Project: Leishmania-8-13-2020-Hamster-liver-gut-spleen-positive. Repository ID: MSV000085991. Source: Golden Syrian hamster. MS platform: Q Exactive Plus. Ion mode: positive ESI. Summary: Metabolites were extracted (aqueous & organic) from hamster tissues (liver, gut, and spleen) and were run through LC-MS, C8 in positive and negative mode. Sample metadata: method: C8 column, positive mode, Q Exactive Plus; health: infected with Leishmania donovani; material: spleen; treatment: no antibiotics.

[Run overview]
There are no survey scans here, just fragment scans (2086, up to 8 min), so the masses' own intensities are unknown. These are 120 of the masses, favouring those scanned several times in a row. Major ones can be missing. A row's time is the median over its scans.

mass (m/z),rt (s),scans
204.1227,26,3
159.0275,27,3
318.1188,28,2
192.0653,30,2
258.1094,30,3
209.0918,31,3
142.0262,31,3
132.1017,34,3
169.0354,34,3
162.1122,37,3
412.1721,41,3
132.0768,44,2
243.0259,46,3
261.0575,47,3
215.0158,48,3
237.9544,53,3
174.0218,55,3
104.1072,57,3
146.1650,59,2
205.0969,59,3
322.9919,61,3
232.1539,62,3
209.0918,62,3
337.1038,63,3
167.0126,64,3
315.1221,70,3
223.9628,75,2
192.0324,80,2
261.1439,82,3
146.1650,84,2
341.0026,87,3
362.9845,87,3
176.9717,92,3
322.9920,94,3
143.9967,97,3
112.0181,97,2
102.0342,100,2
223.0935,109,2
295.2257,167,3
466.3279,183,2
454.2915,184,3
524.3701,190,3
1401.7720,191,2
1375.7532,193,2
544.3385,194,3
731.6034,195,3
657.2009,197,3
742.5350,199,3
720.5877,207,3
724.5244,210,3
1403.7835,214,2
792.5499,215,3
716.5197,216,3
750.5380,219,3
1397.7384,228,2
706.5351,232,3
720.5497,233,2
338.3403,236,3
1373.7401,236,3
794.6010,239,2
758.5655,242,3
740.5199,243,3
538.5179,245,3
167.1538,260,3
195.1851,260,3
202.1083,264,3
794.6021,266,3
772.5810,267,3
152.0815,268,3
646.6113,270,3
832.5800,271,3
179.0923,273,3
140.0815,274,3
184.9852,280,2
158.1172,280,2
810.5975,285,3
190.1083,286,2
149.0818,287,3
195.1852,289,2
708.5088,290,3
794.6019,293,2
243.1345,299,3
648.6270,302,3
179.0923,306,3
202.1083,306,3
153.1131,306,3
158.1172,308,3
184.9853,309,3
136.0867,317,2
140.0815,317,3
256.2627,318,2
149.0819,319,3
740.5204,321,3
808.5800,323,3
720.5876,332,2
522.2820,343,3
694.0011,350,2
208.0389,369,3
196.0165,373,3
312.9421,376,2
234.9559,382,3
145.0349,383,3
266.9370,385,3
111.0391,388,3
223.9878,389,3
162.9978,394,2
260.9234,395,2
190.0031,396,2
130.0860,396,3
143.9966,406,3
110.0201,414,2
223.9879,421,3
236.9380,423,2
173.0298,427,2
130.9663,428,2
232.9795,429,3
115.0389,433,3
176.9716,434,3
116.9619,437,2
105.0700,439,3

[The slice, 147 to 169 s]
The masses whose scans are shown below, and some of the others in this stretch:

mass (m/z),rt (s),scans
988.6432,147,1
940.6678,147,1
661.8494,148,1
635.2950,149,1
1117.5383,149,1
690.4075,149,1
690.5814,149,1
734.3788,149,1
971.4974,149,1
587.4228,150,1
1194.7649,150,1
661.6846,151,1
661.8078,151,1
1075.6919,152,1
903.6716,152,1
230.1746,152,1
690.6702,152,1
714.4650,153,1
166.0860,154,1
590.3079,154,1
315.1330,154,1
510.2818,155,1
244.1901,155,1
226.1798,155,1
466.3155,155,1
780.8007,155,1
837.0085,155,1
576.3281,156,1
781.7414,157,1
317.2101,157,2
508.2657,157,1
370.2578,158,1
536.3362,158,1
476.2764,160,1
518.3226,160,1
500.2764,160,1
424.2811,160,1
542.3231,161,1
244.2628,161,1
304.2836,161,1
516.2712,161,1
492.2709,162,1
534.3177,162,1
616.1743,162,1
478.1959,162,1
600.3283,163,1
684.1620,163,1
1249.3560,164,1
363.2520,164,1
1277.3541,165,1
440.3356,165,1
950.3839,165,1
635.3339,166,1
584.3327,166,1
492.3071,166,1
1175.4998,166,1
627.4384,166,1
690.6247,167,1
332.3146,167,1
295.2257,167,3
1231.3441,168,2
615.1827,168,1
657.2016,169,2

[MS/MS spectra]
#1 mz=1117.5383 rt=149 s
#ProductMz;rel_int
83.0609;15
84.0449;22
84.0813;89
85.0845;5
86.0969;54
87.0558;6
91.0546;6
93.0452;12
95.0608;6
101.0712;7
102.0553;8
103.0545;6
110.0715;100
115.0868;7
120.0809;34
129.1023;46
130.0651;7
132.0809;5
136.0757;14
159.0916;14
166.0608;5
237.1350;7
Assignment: By mass alone: 159.0916 C10H11N2+, 132.0809 C9H10N+, 130.0651 C9H8N+, 120.0809 C8H10N+, 115.0868 C5H11N2O+, 110.0715 C5H8N3+, 103.0545 C8H7+, 102.0553 C4H8NO2+, 101.0712 C4H9N2O+, 95.0608 C5H7N2+, 93.0452 C5H5N2+, 91.0546 C7H7+, 87.0558 C3H7N2O+, 86.0969 C5H12N+, 84.0813 C5H10N+, 84.0449 C4H6NO+, 83.0609 C4H7N2+. No confident formula. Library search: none.

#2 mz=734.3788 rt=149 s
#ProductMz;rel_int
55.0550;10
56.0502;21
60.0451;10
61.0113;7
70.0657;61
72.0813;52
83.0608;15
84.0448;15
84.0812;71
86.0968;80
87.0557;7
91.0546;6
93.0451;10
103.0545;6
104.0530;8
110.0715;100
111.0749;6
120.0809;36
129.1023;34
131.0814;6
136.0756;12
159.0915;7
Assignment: By mass alone: 159.0915 C10H11N2+, 131.0814 C5H11N2O2+, 120.0809 C8H10N+, 110.0715 C5H8N3+, 103.0545 C8H7+, 93.0451 C5H5N2+, 91.0546 C7H7+, 87.0557 C3H7N2O+, 86.0968 C5H12N+, 84.0812 C5H10N+, 84.0448 C4H6NO+, 83.0608 C4H7N2+, 72.0813 C4H10N+, 70.0657 C4H8N+, 60.0451 C2H6NO+, 56.0502 C3H6N+, 55.0550 C4H7+. No confident formula. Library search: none.

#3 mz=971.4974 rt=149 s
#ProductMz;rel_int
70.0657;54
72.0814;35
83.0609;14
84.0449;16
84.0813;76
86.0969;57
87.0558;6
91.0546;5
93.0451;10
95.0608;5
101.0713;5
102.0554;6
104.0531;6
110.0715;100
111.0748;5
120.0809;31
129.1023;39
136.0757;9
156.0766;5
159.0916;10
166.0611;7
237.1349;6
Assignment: By mass alone: 159.0916 C10H11N2+, 120.0809 C8H10N+, 110.0715 C5H8N3+, 102.0554 C4H8NO2+, 101.0713 C4H9N2O+, 95.0608 C5H7N2+, 93.0451 C5H5N2+, 87.0558 C3H7N2O+, 86.0969 C5H12N+, 84.0813 C5H10N+, 84.0449 C4H6NO+, 83.0609 C4H7N2+, 72.0814 C4H10N+, 70.0657 C4H8N+. No confident formula. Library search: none.

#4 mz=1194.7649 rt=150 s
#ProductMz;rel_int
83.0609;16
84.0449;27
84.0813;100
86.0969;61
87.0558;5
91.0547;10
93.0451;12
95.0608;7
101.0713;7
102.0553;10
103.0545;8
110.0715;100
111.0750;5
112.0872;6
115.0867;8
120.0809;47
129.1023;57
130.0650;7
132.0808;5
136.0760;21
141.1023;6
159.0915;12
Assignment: By mass alone: 159.0915 C10H11N2+, 136.0760 C8H10NO+, 132.0808 C9H10N+, 130.0650 C9H8N+, 120.0809 C8H10N+, 115.0867 C5H11N2O+, 112.0872 C5H10N3+, 110.0715 C5H8N3+, 103.0545 C8H7+, 102.0553 C4H8NO2+, 101.0713 C4H9N2O+, 95.0608 C5H7N2+, 93.0451 C5H5N2+, 91.0547 C7H7+, 87.0558 C3H7N2O+, 86.0969 C5H12N+, 84.0813 C5H10N+, 84.0449 C4H6NO+, 83.0609 C4H7N2+. No confident formula. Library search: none.

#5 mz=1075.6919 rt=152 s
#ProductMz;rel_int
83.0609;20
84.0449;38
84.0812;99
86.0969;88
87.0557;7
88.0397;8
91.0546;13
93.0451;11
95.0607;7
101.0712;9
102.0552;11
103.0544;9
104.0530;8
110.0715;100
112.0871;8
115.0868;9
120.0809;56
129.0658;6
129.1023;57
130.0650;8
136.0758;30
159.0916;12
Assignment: Ion formula C52H105N2O16P2+; adduct and structure open. Estimated probability 0.94. Likely class: Glycerophospholipids. Another ion of the same compound would help confirm this.
Assigned peaks: 83.0609 C4H7N2+; 84.0449 C4H6NO+; 84.0812 C5H10N+; 86.0969 C5H12N+; 87.0557 C3H7N2O+; 88.0397 C3H6NO2+; 91.0546 C7H7+; 93.0451 C5H5N2+; 95.0607 C5H7N2+; 101.0712 C4H9N2O+; 102.0552 C4H8NO2+; 103.0544 C8H7+; 115.0868 C5H11N2O+; 120.0809 C8H10N+; 129.0658 C5H9N2O2+; 129.1023 C6H13N2O+; 130.0650 C9H8N+; 136.0758 C8H10NO+; 159.0916 C10H11N2+

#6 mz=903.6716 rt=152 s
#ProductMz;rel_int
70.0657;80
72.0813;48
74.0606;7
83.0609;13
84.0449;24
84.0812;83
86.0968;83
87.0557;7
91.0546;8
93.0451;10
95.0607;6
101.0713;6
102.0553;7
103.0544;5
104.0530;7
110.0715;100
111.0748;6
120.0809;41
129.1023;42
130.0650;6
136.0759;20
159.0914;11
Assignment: By mass alone: 159.0914 C10H11N2+, 130.0650 C9H8N+, 120.0809 C8H10N+, 110.0715 C5H8N3+, 103.0544 C8H7+, 102.0553 C4H8NO2+, 101.0713 C4H9N2O+, 95.0607 C5H7N2+, 93.0451 C5H5N2+, 91.0546 C7H7+, 87.0557 C3H7N2O+, 86.0968 C5H12N+, 84.0812 C5H10N+, 84.0449 C4H6NO+, 83.0609 C4H7N2+, 74.0606 C3H8NO+, 72.0813 C4H10N+, 70.0657 C4H8N+. No confident formula. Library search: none.

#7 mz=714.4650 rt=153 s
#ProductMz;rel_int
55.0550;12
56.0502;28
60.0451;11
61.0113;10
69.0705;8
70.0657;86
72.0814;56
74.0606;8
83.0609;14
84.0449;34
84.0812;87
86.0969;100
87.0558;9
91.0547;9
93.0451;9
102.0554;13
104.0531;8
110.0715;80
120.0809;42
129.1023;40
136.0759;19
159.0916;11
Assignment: By mass alone: 159.0916 C10H11N2+, 120.0809 C8H10N+, 110.0715 C5H8N3+, 102.0554 C4H8NO2+, 93.0451 C5H5N2+, 91.0547 C7H7+, 87.0558 C3H7N2O+, 86.0969 C5H12N+, 84.0812 C5H10N+, 84.0449 C4H6NO+, 83.0609 C4H7N2+, 74.0606 C3H8NO+, 72.0814 C4H10N+, 70.0657 C4H8N+, 69.0705 C5H9+, 60.0451 C2H6NO+, 56.0502 C3H6N+, 55.0550 C4H7+. No confident formula. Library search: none.

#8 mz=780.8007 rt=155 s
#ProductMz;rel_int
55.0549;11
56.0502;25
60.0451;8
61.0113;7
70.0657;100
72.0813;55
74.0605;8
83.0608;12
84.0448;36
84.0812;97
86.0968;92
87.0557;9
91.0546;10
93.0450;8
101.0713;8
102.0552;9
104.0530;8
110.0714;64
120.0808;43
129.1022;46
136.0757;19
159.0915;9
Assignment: By mass alone: 159.0915 C10H11N2+, 120.0808 C8H10N+, 110.0714 C5H8N3+, 102.0552 C4H8NO2+, 101.0713 C4H9N2O+, 93.0450 C5H5N2+, 91.0546 C7H7+, 87.0557 C3H7N2O+, 86.0968 C5H12N+, 84.0812 C5H10N+, 84.0448 C4H6NO+, 83.0608 C4H7N2+, 74.0605 C3H8NO+, 72.0813 C4H10N+, 70.0657 C4H8N+, 60.0451 C2H6NO+, 56.0502 C3H6N+, 55.0549 C4H7+. No confident formula. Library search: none.

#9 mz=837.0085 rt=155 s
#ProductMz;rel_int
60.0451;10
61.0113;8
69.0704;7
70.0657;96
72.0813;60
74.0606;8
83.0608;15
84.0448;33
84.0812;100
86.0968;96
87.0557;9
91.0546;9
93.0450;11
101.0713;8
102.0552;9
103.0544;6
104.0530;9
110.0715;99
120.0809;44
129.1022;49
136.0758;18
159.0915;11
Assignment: By mass alone: 159.0915 C10H11N2+, 120.0809 C8H10N+, 110.0715 C5H8N3+, 103.0544 C8H7+, 102.0552 C4H8NO2+, 101.0713 C4H9N2O+, 93.0450 C5H5N2+, 91.0546 C7H7+, 87.0557 C3H7N2O+, 86.0968 C5H12N+, 84.0812 C5H10N+, 84.0448 C4H6NO+, 83.0608 C4H7N2+, 74.0606 C3H8NO+, 72.0813 C4H10N+, 70.0657 C4H8N+, 69.0704 C5H9+, 60.0451 C2H6NO+. No confident formula. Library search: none.

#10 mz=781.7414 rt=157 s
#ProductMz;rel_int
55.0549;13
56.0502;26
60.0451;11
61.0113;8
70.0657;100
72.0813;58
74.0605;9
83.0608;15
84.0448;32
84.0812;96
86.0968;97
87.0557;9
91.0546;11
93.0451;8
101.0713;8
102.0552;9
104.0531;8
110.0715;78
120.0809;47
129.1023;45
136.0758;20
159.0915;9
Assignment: By mass alone: 159.0915 C10H11N2+, 120.0809 C8H10N+, 110.0715 C5H8N3+, 102.0552 C4H8NO2+, 101.0713 C4H9N2O+, 93.0451 C5H5N2+, 91.0546 C7H7+, 87.0557 C3H7N2O+, 86.0968 C5H12N+, 84.0812 C5H10N+, 84.0448 C4H6NO+, 83.0608 C4H7N2+, 74.0605 C3H8NO+, 72.0813 C4H10N+, 70.0657 C4H8N+, 60.0451 C2H6NO+, 56.0502 C3H6N+, 55.0549 C4H7+. No confident formula. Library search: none.

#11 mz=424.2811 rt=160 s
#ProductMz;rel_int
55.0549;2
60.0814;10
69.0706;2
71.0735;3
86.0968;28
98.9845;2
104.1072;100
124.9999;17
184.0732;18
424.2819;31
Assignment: Tentatively the lipid LPC O-12:1 (C20H42NO6P, [M+H]+). Estimated probability 0.63.
Assigned peaks: 60.0814 C3H10N+; 86.0968 C5H12N+; 104.1072 C5H14NO+; 124.9999 C2H6O4P+; 184.0732 C5H15NO4P+; 424.2819 C20H43NO6P+ precursor

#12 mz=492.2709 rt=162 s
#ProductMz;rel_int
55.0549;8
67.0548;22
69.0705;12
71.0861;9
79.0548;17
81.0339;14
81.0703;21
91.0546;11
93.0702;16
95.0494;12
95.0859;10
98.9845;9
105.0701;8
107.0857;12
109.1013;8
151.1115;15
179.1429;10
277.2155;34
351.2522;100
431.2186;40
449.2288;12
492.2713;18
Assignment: Tentative composition C23H43NO8P+. Estimated probability 0.78. Likely class: Glycerophospholipids.
Assigned peaks: 55.0549 C4H7+; 67.0548 C5H7+; 69.0705 C5H9+; 71.0861 C5H11+; 79.0548 C6H7+; 81.0339 C5H5O+; 81.0703 C6H9+; 91.0546 C7H7+; 93.0702 C7H9+; 95.0494 C6H7O+; 95.0859 C7H11+; 98.9845 H4O4P+; 105.0701 C8H9+; 107.0857 C8H11+; 109.1013 C8H13+; 151.1115 C10H15O+; 179.1429 C12H19O+; 277.2155 C18H29O2+; 351.2522 C21H35O4+ loss of C2H8NO4P; 431.2186 C21H36O7P+ loss of C2H7NO; 449.2288 C21H38O8P+ loss of C2H5N; 492.2713 C23H43NO8P+ precursor

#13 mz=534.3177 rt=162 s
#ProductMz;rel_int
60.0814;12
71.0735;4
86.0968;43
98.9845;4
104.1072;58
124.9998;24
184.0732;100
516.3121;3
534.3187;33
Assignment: Probably PC 18:2, C26H48NO8P, as [M+H]+. Estimated probability 0.72.
Assigned peaks: 60.0814 C3H10N+; 86.0968 C5H12N+; 104.1072 C5H14NO+; 124.9998 C2H6O4P+; 184.0732 C5H15NO4P+; 534.3187 C26H49NO8P+ precursor

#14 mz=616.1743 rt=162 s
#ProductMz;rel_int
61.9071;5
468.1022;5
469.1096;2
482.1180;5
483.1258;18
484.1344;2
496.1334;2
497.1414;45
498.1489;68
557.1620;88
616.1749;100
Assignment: Ranked ion formulas (unconfirmed): C40H26NO6+ 0.08. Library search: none.

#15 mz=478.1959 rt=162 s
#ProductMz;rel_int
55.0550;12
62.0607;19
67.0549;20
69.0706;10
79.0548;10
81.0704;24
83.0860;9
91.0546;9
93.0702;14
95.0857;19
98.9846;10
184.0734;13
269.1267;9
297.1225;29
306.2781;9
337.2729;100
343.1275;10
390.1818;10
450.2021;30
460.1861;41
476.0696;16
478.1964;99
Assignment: Ion formula C26H28N3O6+; adduct and structure open. This scan alone may not settle the call. Estimated probability 0.97.
Assigned peaks: 55.0550 C4H7+; 62.0607 C2H8NO+; 67.0549 C5H7+; 69.0706 C5H9+; 79.0548 C6H7+; 81.0704 C6H9+; 83.0860 C6H11+; 91.0546 C7H7+; 93.0702 C7H9+; 95.0857 C7H11+; 297.1225 C14H19NO6+•; 390.1818 C23H24N3O3+ loss of C3H4O3; 450.2021 C25H28N3O5+ loss of CO; 460.1861 C26H26N3O5+ loss of H2O; 478.1964 C26H28N3O6+ precursor

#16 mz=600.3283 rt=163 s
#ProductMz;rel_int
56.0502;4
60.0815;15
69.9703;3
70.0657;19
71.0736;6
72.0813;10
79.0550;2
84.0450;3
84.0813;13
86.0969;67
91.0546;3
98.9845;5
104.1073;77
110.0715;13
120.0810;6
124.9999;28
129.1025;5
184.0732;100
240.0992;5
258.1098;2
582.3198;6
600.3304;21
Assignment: C30H51NO9P+; most likely C30H50NO9P as [M+H]+. No structure assigned. Estimated probability 0.71. Likely class: Glycerophospholipids.
Assigned peaks: 56.0502 C3H6N+; 60.0815 C3H10N+; 70.0657 C4H8N+; 72.0813 C4H10N+; 84.0813 C5H10N+; 86.0969 C5H12N+; 98.9845 H4O4P+; 104.1073 C5H14NO+; 120.0810 C8H10N+; 124.9999 C2H6O4P+; 184.0732 C5H15NO4P+; 240.0992 C8H19NO5P+; 582.3198 C30H49NO8P+ loss of H2O; 600.3304 C30H51NO9P+ precursor

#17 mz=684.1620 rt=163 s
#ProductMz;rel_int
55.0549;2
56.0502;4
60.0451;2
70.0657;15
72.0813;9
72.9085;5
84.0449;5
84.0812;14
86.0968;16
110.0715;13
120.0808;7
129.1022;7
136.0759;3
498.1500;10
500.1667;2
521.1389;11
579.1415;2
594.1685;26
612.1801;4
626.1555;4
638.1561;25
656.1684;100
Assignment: Losses from the precursor: CO to 656.1684. By mass alone: 120.0808 C8H10N+, 110.0715 C5H8N3+, 86.0968 C5H12N+, 84.0812 C5H10N+, 72.0813 C4H10N+, 70.0657 C4H8N+. No confident formula. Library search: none.

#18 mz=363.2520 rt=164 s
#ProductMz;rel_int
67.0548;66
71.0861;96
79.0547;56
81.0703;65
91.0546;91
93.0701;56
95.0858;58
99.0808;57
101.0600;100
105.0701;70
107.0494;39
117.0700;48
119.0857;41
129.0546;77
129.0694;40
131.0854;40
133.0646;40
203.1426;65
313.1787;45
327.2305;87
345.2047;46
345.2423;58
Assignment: Ion formula C22H35O4+; adduct and structure open. This scan alone may not settle the call. Estimated probability 0.95.
Assigned peaks: 67.0548 C5H7+; 71.0861 C5H11+; 79.0547 C6H7+; 81.0703 C6H9+; 91.0546 C7H7+; 93.0701 C7H9+; 95.0858 C7H11+; 99.0808 C6H11O+; 101.0600 C5H9O2+; 105.0701 C8H9+; 107.0494 C7H7O+; 117.0700 C9H9+; 119.0857 C9H11+; 129.0546 C6H9O3+; 129.0694 C10H9+; 131.0854 C10H11+; 133.0646 C9H9O+; 203.1426 C14H19O+ loss of C8H16O3; 345.2423 C22H33O3+ loss of H2O

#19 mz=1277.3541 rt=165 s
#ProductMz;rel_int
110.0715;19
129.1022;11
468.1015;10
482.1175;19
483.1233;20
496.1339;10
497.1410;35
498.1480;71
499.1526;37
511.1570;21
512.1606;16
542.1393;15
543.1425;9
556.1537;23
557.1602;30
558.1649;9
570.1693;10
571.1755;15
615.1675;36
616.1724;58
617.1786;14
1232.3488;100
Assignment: By mass alone: 110.0715 C5H8N3+. No confident formula. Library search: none.

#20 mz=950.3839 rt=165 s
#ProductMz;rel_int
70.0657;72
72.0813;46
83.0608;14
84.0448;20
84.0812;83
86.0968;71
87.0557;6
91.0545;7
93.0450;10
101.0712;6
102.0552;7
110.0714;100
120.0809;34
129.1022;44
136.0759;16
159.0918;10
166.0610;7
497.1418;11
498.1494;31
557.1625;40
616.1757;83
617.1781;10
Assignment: By mass alone: 159.0918 C10H11N2+, 120.0809 C8H10N+, 110.0714 C5H8N3+, 102.0552 C4H8NO2+, 101.0712 C4H9N2O+, 93.0450 C5H5N2+, 91.0545 C7H7+, 87.0557 C3H7N2O+, 86.0968 C5H12N+, 84.0812 C5H10N+, 84.0448 C4H6NO+, 83.0608 C4H7N2+, 72.0813 C4H10N+, 70.0657 C4H8N+. No confident formula. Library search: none.

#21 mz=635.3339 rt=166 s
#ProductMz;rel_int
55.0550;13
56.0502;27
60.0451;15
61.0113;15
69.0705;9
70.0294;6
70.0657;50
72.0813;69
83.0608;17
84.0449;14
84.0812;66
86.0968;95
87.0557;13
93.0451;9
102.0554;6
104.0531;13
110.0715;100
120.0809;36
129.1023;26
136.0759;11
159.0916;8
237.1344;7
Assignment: By mass alone: 159.0916 C10H11N2+, 120.0809 C8H10N+, 110.0715 C5H8N3+, 102.0554 C4H8NO2+, 93.0451 C5H5N2+, 87.0557 C3H7N2O+, 86.0968 C5H12N+, 84.0812 C5H10N+, 84.0449 C4H6NO+, 83.0608 C4H7N2+, 72.0813 C4H10N+, 70.0657 C4H8N+, 70.0294 C3H4NO+, 69.0705 C5H9+, 60.0451 C2H6NO+, 56.0502 C3H6N+, 55.0550 C4H7+. No confident formula. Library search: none.

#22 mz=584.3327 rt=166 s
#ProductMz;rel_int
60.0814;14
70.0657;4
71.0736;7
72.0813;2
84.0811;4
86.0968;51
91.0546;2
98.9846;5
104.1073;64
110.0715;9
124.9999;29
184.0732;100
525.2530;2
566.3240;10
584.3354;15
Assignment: Tentatively the lipid LPC 22:6;O (C30H50NO8P, [M+H]+). Estimated probability 0.59.
Assigned peaks: 60.0814 C3H10N+; 70.0657 C4H8N+; 84.0811 C5H10N+; 86.0968 C5H12N+; 98.9846 H4O4P+; 104.1073 C5H14NO+; 124.9999 C2H6O4P+; 184.0732 C5H15NO4P+; 566.3240 C30H49NO7P+ loss of H2O; 584.3354 C30H51NO8P+ precursor

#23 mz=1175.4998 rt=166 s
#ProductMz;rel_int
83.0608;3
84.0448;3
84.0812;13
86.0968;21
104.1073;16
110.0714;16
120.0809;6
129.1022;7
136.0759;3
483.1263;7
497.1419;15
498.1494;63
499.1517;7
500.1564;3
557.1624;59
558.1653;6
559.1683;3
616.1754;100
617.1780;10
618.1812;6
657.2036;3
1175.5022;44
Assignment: By mass alone: 120.0809 C8H10N+, 110.0714 C5H8N3+, 104.1073 C5H14NO+, 86.0968 C5H12N+, 84.0812 C5H10N+. No confident formula. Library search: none.

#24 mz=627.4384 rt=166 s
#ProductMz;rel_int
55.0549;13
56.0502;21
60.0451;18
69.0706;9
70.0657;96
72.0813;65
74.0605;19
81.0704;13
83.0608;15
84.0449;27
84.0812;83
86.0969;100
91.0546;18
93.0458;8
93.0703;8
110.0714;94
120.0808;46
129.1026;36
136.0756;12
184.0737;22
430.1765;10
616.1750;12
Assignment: By mass alone: 129.1026 C6H13N2O+, 120.0808 C8H10N+, 110.0714 C5H8N3+, 93.0703 C7H9+, 91.0546 C7H7+, 86.0969 C5H12N+, 84.0812 C5H10N+, 84.0449 C4H6NO+, 83.0608 C4H7N2+, 81.0704 C6H9+, 74.0605 C3H8NO+, 72.0813 C4H10N+, 70.0657 C4H8N+, 69.0706 C5H9+, 60.0451 C2H6NO+, 56.0502 C3H6N+, 55.0549 C4H7+. No confident formula. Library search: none.

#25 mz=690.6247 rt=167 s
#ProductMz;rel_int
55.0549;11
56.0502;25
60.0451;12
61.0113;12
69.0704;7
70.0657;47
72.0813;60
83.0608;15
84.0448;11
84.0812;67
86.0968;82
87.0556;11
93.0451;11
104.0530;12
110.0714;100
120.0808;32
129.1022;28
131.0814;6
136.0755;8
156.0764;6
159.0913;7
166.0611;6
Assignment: By mass alone: 159.0913 C10H11N2+, 156.0764 C6H10N3O2+, 131.0814 C5H11N2O2+, 120.0808 C8H10N+, 110.0714 C5H8N3+, 93.0451 C5H5N2+, 87.0556 C3H7N2O+, 86.0968 C5H12N+, 84.0812 C5H10N+, 84.0448 C4H6NO+, 83.0608 C4H7N2+, 72.0813 C4H10N+, 70.0657 C4H8N+, 69.0704 C5H9+, 60.0451 C2H6NO+, 56.0502 C3H6N+, 55.0549 C4H7+. No confident formula. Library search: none.

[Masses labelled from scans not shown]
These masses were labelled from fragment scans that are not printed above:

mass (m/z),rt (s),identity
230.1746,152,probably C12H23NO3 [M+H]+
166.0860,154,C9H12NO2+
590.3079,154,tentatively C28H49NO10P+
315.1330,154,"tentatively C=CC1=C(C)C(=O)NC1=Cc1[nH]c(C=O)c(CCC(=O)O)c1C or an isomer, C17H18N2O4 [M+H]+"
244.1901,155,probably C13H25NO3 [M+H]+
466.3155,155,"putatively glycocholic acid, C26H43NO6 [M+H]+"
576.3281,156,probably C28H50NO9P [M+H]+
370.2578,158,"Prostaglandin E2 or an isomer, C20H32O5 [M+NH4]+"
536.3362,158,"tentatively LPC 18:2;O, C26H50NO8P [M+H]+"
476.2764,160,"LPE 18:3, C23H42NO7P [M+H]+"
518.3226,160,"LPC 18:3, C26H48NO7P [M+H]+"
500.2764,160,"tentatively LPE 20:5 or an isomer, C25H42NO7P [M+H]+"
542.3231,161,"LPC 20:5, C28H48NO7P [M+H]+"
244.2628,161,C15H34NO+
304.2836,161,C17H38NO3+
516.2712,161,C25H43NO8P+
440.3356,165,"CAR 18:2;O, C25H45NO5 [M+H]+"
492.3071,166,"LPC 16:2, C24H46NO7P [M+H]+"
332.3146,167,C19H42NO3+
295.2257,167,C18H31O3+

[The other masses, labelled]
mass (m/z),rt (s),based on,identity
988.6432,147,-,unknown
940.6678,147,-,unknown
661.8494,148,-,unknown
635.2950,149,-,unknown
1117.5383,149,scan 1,unknown
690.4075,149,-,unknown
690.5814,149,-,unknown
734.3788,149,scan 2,unknown
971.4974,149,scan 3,unknown
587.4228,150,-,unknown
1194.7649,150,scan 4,unknown
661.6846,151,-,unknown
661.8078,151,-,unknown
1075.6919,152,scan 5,probably C52H105N2O16P2+
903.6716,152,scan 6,unknown
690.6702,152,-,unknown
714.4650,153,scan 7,unknown
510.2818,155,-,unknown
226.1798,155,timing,probably [M+H-H2O]+ of the molecule that gives 244.1901 (C13H25NO3)
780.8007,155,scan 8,unknown
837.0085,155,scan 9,unknown
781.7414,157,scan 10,unknown
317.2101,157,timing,probably [M+H-2H2O]+ of the molecule that gives 370.2578 (Prostaglandin E2 or an isomer)
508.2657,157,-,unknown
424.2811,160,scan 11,"tentatively LPC O-12:1, C20H42NO6P [M+H]+"
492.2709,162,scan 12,tentatively C23H43NO8P+
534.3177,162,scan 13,"likely PC 18:2, C26H48NO8P [M+H]+"
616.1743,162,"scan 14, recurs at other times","unknown (perhaps background, or a peak's tail)"
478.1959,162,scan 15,probably C26H28N3O6+
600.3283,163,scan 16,probably C30H50NO9P [M+H]+
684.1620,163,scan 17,unknown
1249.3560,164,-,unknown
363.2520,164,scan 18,probably C22H35O4+
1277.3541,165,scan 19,unknown
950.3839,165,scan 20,unknown
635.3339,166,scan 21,unknown
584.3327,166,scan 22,"tentatively LPC 22:6;O, C30H50NO8P [M+H]+"
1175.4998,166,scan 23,unknown
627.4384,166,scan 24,unknown
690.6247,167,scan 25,unknown
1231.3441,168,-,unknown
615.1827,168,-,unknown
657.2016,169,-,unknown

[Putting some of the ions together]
- At 155 s, 2 masses probably come from one molecule, C13H25NO3: 244.1901 [M+H]+ and 226.1798 [M+H-H2O]+.
- At 158 s, 2 masses probably come from one molecule, Prostaglandin E2 or an isomer (C20H32O5): 370.2578 [M+NH4]+ and 317.2101 [M+H-2H2O]+.